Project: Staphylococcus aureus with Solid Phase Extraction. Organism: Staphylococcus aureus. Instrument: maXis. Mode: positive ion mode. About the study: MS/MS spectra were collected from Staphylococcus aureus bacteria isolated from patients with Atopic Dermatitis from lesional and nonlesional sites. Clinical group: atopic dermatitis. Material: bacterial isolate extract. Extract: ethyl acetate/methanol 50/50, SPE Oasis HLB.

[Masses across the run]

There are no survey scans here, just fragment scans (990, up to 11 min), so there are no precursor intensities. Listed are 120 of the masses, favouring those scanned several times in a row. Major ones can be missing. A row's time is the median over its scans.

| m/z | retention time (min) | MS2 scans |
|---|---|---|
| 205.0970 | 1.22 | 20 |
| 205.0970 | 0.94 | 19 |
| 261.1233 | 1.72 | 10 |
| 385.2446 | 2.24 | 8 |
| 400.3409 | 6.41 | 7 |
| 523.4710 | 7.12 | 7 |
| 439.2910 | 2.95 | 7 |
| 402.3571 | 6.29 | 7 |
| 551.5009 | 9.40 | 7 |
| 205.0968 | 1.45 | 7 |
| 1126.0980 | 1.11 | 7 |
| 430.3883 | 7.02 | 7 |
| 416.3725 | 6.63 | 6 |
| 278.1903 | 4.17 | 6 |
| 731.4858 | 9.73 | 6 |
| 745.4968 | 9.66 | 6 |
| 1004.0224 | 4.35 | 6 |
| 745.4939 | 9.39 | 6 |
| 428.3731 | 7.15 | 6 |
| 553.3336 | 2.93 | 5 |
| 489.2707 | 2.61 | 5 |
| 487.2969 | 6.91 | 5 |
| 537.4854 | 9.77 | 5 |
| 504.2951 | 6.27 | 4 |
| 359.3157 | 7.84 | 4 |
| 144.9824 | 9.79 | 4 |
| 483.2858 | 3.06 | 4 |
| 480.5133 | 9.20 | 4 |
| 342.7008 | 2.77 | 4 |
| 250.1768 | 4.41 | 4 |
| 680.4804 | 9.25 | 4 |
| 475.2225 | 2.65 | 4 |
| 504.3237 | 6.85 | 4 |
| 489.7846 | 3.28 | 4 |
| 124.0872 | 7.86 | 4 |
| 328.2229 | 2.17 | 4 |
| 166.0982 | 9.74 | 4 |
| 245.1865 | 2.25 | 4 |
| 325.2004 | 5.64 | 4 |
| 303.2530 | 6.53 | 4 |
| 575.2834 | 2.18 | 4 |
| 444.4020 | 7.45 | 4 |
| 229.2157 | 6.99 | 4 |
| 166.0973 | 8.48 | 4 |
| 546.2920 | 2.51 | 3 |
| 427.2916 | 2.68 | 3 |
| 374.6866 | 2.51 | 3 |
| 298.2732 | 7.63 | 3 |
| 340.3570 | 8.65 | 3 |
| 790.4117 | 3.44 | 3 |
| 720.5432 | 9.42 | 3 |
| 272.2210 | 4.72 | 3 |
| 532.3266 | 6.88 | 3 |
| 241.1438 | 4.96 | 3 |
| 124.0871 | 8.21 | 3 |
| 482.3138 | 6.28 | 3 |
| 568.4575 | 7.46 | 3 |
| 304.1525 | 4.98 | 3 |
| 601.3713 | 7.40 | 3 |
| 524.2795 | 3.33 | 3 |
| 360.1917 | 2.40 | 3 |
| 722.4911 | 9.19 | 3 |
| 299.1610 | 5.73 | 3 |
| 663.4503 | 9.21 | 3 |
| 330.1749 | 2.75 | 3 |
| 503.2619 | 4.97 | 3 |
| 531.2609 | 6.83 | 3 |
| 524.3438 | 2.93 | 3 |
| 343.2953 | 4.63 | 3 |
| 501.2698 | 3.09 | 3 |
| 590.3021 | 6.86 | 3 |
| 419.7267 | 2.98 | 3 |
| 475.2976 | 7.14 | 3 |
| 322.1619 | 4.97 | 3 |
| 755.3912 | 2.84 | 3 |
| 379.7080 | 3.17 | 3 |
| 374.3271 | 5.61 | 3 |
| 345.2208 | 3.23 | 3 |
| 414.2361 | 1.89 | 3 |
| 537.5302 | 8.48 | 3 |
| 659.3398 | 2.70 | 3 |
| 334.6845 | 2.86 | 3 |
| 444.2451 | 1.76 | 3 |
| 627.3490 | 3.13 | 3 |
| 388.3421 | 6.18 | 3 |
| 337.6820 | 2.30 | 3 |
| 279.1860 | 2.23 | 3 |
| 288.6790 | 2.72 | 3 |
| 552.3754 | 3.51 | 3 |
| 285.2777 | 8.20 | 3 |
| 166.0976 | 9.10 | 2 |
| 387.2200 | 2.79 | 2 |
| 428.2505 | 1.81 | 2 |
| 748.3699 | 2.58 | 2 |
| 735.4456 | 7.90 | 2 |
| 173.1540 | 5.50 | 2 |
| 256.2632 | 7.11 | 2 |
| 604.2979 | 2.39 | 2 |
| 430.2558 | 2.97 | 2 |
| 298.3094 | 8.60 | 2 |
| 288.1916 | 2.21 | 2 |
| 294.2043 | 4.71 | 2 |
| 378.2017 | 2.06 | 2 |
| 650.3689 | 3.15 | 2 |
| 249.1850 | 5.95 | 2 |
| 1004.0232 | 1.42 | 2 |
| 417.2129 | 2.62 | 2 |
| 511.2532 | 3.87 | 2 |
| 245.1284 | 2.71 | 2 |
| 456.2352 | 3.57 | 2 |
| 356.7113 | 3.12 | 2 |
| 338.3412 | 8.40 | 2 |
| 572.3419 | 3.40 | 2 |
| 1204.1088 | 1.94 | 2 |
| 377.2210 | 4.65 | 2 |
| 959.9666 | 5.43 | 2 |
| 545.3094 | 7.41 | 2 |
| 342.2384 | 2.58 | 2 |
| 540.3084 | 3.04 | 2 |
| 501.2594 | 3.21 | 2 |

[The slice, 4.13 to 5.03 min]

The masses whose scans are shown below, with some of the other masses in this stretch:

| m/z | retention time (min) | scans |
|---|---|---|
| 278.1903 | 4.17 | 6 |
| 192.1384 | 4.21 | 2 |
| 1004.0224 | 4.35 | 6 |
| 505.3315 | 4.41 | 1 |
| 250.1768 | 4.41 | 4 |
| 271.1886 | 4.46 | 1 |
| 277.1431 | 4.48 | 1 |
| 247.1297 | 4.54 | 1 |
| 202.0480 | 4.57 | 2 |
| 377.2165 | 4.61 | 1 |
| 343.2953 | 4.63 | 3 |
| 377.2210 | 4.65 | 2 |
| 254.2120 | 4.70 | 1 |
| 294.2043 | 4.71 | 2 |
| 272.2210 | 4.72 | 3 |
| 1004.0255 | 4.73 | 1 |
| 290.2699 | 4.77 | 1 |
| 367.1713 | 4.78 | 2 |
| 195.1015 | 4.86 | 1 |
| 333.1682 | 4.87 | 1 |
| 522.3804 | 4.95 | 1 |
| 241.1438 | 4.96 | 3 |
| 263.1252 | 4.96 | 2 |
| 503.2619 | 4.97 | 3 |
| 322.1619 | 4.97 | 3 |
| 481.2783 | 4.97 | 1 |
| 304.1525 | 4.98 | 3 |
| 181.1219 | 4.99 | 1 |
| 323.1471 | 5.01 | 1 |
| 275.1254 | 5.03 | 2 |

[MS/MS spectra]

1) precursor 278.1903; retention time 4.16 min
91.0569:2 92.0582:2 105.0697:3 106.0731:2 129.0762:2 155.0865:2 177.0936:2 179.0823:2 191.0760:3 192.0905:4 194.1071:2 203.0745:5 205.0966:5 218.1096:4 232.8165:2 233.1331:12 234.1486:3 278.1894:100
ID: Composition C20H24N+; not identified further.

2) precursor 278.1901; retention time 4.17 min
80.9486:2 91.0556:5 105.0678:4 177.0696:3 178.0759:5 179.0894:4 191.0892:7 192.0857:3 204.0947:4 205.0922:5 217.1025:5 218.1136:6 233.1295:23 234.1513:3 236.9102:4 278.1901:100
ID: Composition C20H24N+; not identified further. Confidence 0.99.
Fragment ions: 91.0556 = C7H7+ (C13H17N lost); 105.0678 = C8H9+ (C12H15N lost); 177.0696 = C14H9+ (C6H15N lost); 233.1295 = C18H17+ (C2H7N lost); 278.1901 = C20H24N+ (precursor)

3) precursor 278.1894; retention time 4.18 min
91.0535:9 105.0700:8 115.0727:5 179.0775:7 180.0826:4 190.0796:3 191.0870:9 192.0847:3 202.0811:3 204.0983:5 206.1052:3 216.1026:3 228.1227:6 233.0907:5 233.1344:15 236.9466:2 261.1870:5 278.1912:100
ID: Composition C20H24N+; not identified further.

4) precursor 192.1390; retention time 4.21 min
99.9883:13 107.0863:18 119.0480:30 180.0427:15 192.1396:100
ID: Best ion formula, uncertain: C12H18NO+. Confidence 0.64.
Fragment ions: 107.0863 = C8H11+ (C4H7NO lost); 119.0480 = C8H7O+ (C4H11N lost); 192.1396 = C12H18NO+ (precursor)

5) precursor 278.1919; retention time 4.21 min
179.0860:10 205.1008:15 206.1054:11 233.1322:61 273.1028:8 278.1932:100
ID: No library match. Ranked ion formulas (unconfirmed): C20H24N+ 0.19. Neutral losses: C2H7N to 233.1322.

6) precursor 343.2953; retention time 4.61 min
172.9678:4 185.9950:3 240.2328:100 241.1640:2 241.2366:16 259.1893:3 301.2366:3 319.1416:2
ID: Composition C19H39N2O3+; not identified further. Confidence 0.91. Class: Carboxylic acids and derivatives.
Fragment ions: 240.2328 = C15H30NO+ (C4H9NO2 lost)

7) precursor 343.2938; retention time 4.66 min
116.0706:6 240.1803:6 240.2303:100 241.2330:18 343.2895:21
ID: Composition C19H39N2O3+; not identified further. Confidence 0.95. Class: Carboxylic acids and derivatives.
Fragment ions: 116.0706 = C5H10NO2+; 240.2303 = C15H30NO+ (C4H9NO2 lost)

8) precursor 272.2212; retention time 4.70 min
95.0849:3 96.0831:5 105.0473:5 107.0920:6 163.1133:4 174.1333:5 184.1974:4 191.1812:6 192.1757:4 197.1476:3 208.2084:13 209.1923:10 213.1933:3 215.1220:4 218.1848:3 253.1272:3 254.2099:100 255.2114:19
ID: Best ion formula, uncertain: C15H30NO3+. This scan alone may not settle the call. Confidence 0.79.
Fragment ions: 192.1757 = C13H22N+; 254.2099 = C15H28NO2+ (H2O lost)

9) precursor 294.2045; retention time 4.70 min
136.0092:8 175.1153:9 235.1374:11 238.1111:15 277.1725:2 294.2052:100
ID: Best ion formula, uncertain: C15H29NNaO3+. This ion alone may not settle the call.

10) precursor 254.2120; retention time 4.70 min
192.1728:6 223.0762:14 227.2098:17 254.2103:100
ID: Best ion formula, uncertain: C15H28NO2+. This ion alone may not settle the call.

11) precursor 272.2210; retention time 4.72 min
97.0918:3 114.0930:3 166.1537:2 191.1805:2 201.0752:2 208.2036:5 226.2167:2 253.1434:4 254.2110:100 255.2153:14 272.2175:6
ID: Best ion formula, uncertain: C15H30NO3+. This scan alone may not settle the call. Confidence 0.79.
Fragment ions: 208.2036 = C14H26N+ (CH2O2 + H2O lost); 254.2110 = C15H28NO2+ (H2O lost)

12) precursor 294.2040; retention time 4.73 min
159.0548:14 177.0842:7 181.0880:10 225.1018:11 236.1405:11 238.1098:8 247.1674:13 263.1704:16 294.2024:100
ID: Best ion formula, uncertain: C15H29NNaO3+. This ion alone may not settle the call.

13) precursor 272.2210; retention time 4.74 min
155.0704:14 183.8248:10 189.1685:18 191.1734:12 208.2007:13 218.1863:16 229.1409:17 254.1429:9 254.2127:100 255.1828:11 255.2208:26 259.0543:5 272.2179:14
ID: Best ion formula, uncertain: C15H30NO3+. Confidence 0.83.
Fragment ions: 254.2127 = C15H28NO2+ (H2O lost); 272.2179 = C15H30NO3+ (precursor)
Structure candidates, most likely first: 0.09 3-[(1S)-1-amino-2-oxoethyl]-6,10-dimethylundecanoic acid, CC(C)CCCC(C)CCC(CC(=O)O)C(N)C=O as [M+H]+; 0.04 Trichocarane a, CC(C)C1(O)C(O)CC2(C)CC3OC3(C)CCC21 as [M+NH4]+; 0.87 none of these

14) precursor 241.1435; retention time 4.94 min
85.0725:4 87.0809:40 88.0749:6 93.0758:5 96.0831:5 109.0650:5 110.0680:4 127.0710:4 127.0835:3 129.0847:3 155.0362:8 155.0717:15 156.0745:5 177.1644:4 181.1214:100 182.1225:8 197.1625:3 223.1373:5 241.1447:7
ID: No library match. Ranked ion formulas (unconfirmed): C13H21O4+ 0.35. Neutral losses: C2H4O2 to 181.1214. Fragments with one fitting formula: 88.0749 C4H10NO+.

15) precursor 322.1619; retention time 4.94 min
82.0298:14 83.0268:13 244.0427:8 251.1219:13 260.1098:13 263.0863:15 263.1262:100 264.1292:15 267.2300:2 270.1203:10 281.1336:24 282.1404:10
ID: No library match. No formula scored well. Neutral losses: C3H9N to 263.0863. Fragments with one fitting formula: 82.0298 C4H4NO+.

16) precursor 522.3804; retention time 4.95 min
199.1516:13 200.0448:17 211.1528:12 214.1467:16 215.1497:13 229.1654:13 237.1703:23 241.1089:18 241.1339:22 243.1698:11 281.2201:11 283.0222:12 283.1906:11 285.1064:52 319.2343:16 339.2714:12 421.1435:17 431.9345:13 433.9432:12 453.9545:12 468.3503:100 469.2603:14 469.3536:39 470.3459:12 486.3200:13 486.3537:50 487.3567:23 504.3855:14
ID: Best ion formula, uncertain: C30H52NO6+.

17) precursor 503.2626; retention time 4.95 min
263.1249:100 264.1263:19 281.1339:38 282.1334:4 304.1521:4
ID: Composition C26H40NaO8+; not identified further. Confidence 0.96.
Fragment ions: 281.1339 = C13H22NaO5+

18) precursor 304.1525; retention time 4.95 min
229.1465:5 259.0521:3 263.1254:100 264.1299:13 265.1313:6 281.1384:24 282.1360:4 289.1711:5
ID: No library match. Ranked ion formulas (unconfirmed): C17H22NO4+ 0.54.

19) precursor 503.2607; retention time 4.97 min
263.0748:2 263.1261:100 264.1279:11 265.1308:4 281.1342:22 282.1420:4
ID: Composition C26H40NaO8+; not identified further. Confidence 0.96.

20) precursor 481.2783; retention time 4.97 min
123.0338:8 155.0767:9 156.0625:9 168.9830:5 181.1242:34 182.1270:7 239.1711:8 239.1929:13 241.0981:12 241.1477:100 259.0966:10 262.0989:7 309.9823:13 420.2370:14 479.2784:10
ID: Composition C26H41O8+; not identified further. This ion alone may not settle the call. Much of the strong signal is not assigned to this ion.

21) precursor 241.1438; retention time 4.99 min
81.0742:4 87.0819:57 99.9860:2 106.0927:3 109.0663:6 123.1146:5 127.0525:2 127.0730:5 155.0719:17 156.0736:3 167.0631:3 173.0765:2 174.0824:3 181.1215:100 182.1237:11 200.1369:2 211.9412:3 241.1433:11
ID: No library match. Ranked ion formulas (unconfirmed): C13H21O4+ 0.52. The first would be C13H20O4 as [M+H]+. If C13H21O4+: peaks explained: 181.1215 C11H17O2+, 127.0730 C7H11O2+, 123.1146 C9H15+, 87.0819 C5H11O+. Neutral losses: C2H4O2 to 181.1215.

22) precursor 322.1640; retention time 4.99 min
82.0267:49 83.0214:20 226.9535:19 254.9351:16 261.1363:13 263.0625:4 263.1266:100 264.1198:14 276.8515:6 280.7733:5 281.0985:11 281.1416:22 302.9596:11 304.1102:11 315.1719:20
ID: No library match. Ranked ion formulas (unconfirmed): C17H24NO5+ 0.27.

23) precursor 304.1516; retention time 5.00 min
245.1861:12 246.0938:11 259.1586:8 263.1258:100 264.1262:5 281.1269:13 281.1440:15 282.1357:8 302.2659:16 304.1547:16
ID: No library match. Ranked ion formulas (unconfirmed): C17H22NO4+ 0.17.

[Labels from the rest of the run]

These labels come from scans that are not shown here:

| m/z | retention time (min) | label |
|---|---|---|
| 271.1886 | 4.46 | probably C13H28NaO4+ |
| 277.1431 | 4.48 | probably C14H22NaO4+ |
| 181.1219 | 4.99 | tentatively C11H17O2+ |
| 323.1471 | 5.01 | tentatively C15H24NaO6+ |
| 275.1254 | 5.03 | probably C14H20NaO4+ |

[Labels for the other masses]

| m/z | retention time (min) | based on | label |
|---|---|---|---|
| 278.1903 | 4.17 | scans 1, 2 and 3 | probably C20H24N+ |
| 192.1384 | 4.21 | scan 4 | tentatively C12H18NO+ |
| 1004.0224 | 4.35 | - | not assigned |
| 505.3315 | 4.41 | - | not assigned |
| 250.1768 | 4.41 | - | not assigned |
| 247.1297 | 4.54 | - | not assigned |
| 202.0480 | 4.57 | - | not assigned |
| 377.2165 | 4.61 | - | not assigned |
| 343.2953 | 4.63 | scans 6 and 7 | C19H39N2O3+ |
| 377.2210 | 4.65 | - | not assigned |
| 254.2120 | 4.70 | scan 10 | tentatively C15H28NO2+ |
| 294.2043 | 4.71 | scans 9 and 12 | tentatively C15H29NNaO3+ |
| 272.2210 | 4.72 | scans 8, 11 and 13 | tentatively C15H30NO3+ |
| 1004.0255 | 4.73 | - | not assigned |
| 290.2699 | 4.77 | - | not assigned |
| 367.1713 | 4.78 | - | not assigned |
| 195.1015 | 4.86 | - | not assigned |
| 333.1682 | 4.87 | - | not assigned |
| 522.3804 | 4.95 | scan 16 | tentatively C30H52NO6+ |
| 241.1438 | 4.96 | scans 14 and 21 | not assigned |
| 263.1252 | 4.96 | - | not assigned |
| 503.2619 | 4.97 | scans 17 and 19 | C26H40NaO8+ |
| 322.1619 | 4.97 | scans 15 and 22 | not assigned |
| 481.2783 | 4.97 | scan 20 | probably C26H41O8+ (the spectrum may be mixed) |
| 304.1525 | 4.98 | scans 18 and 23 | not assigned |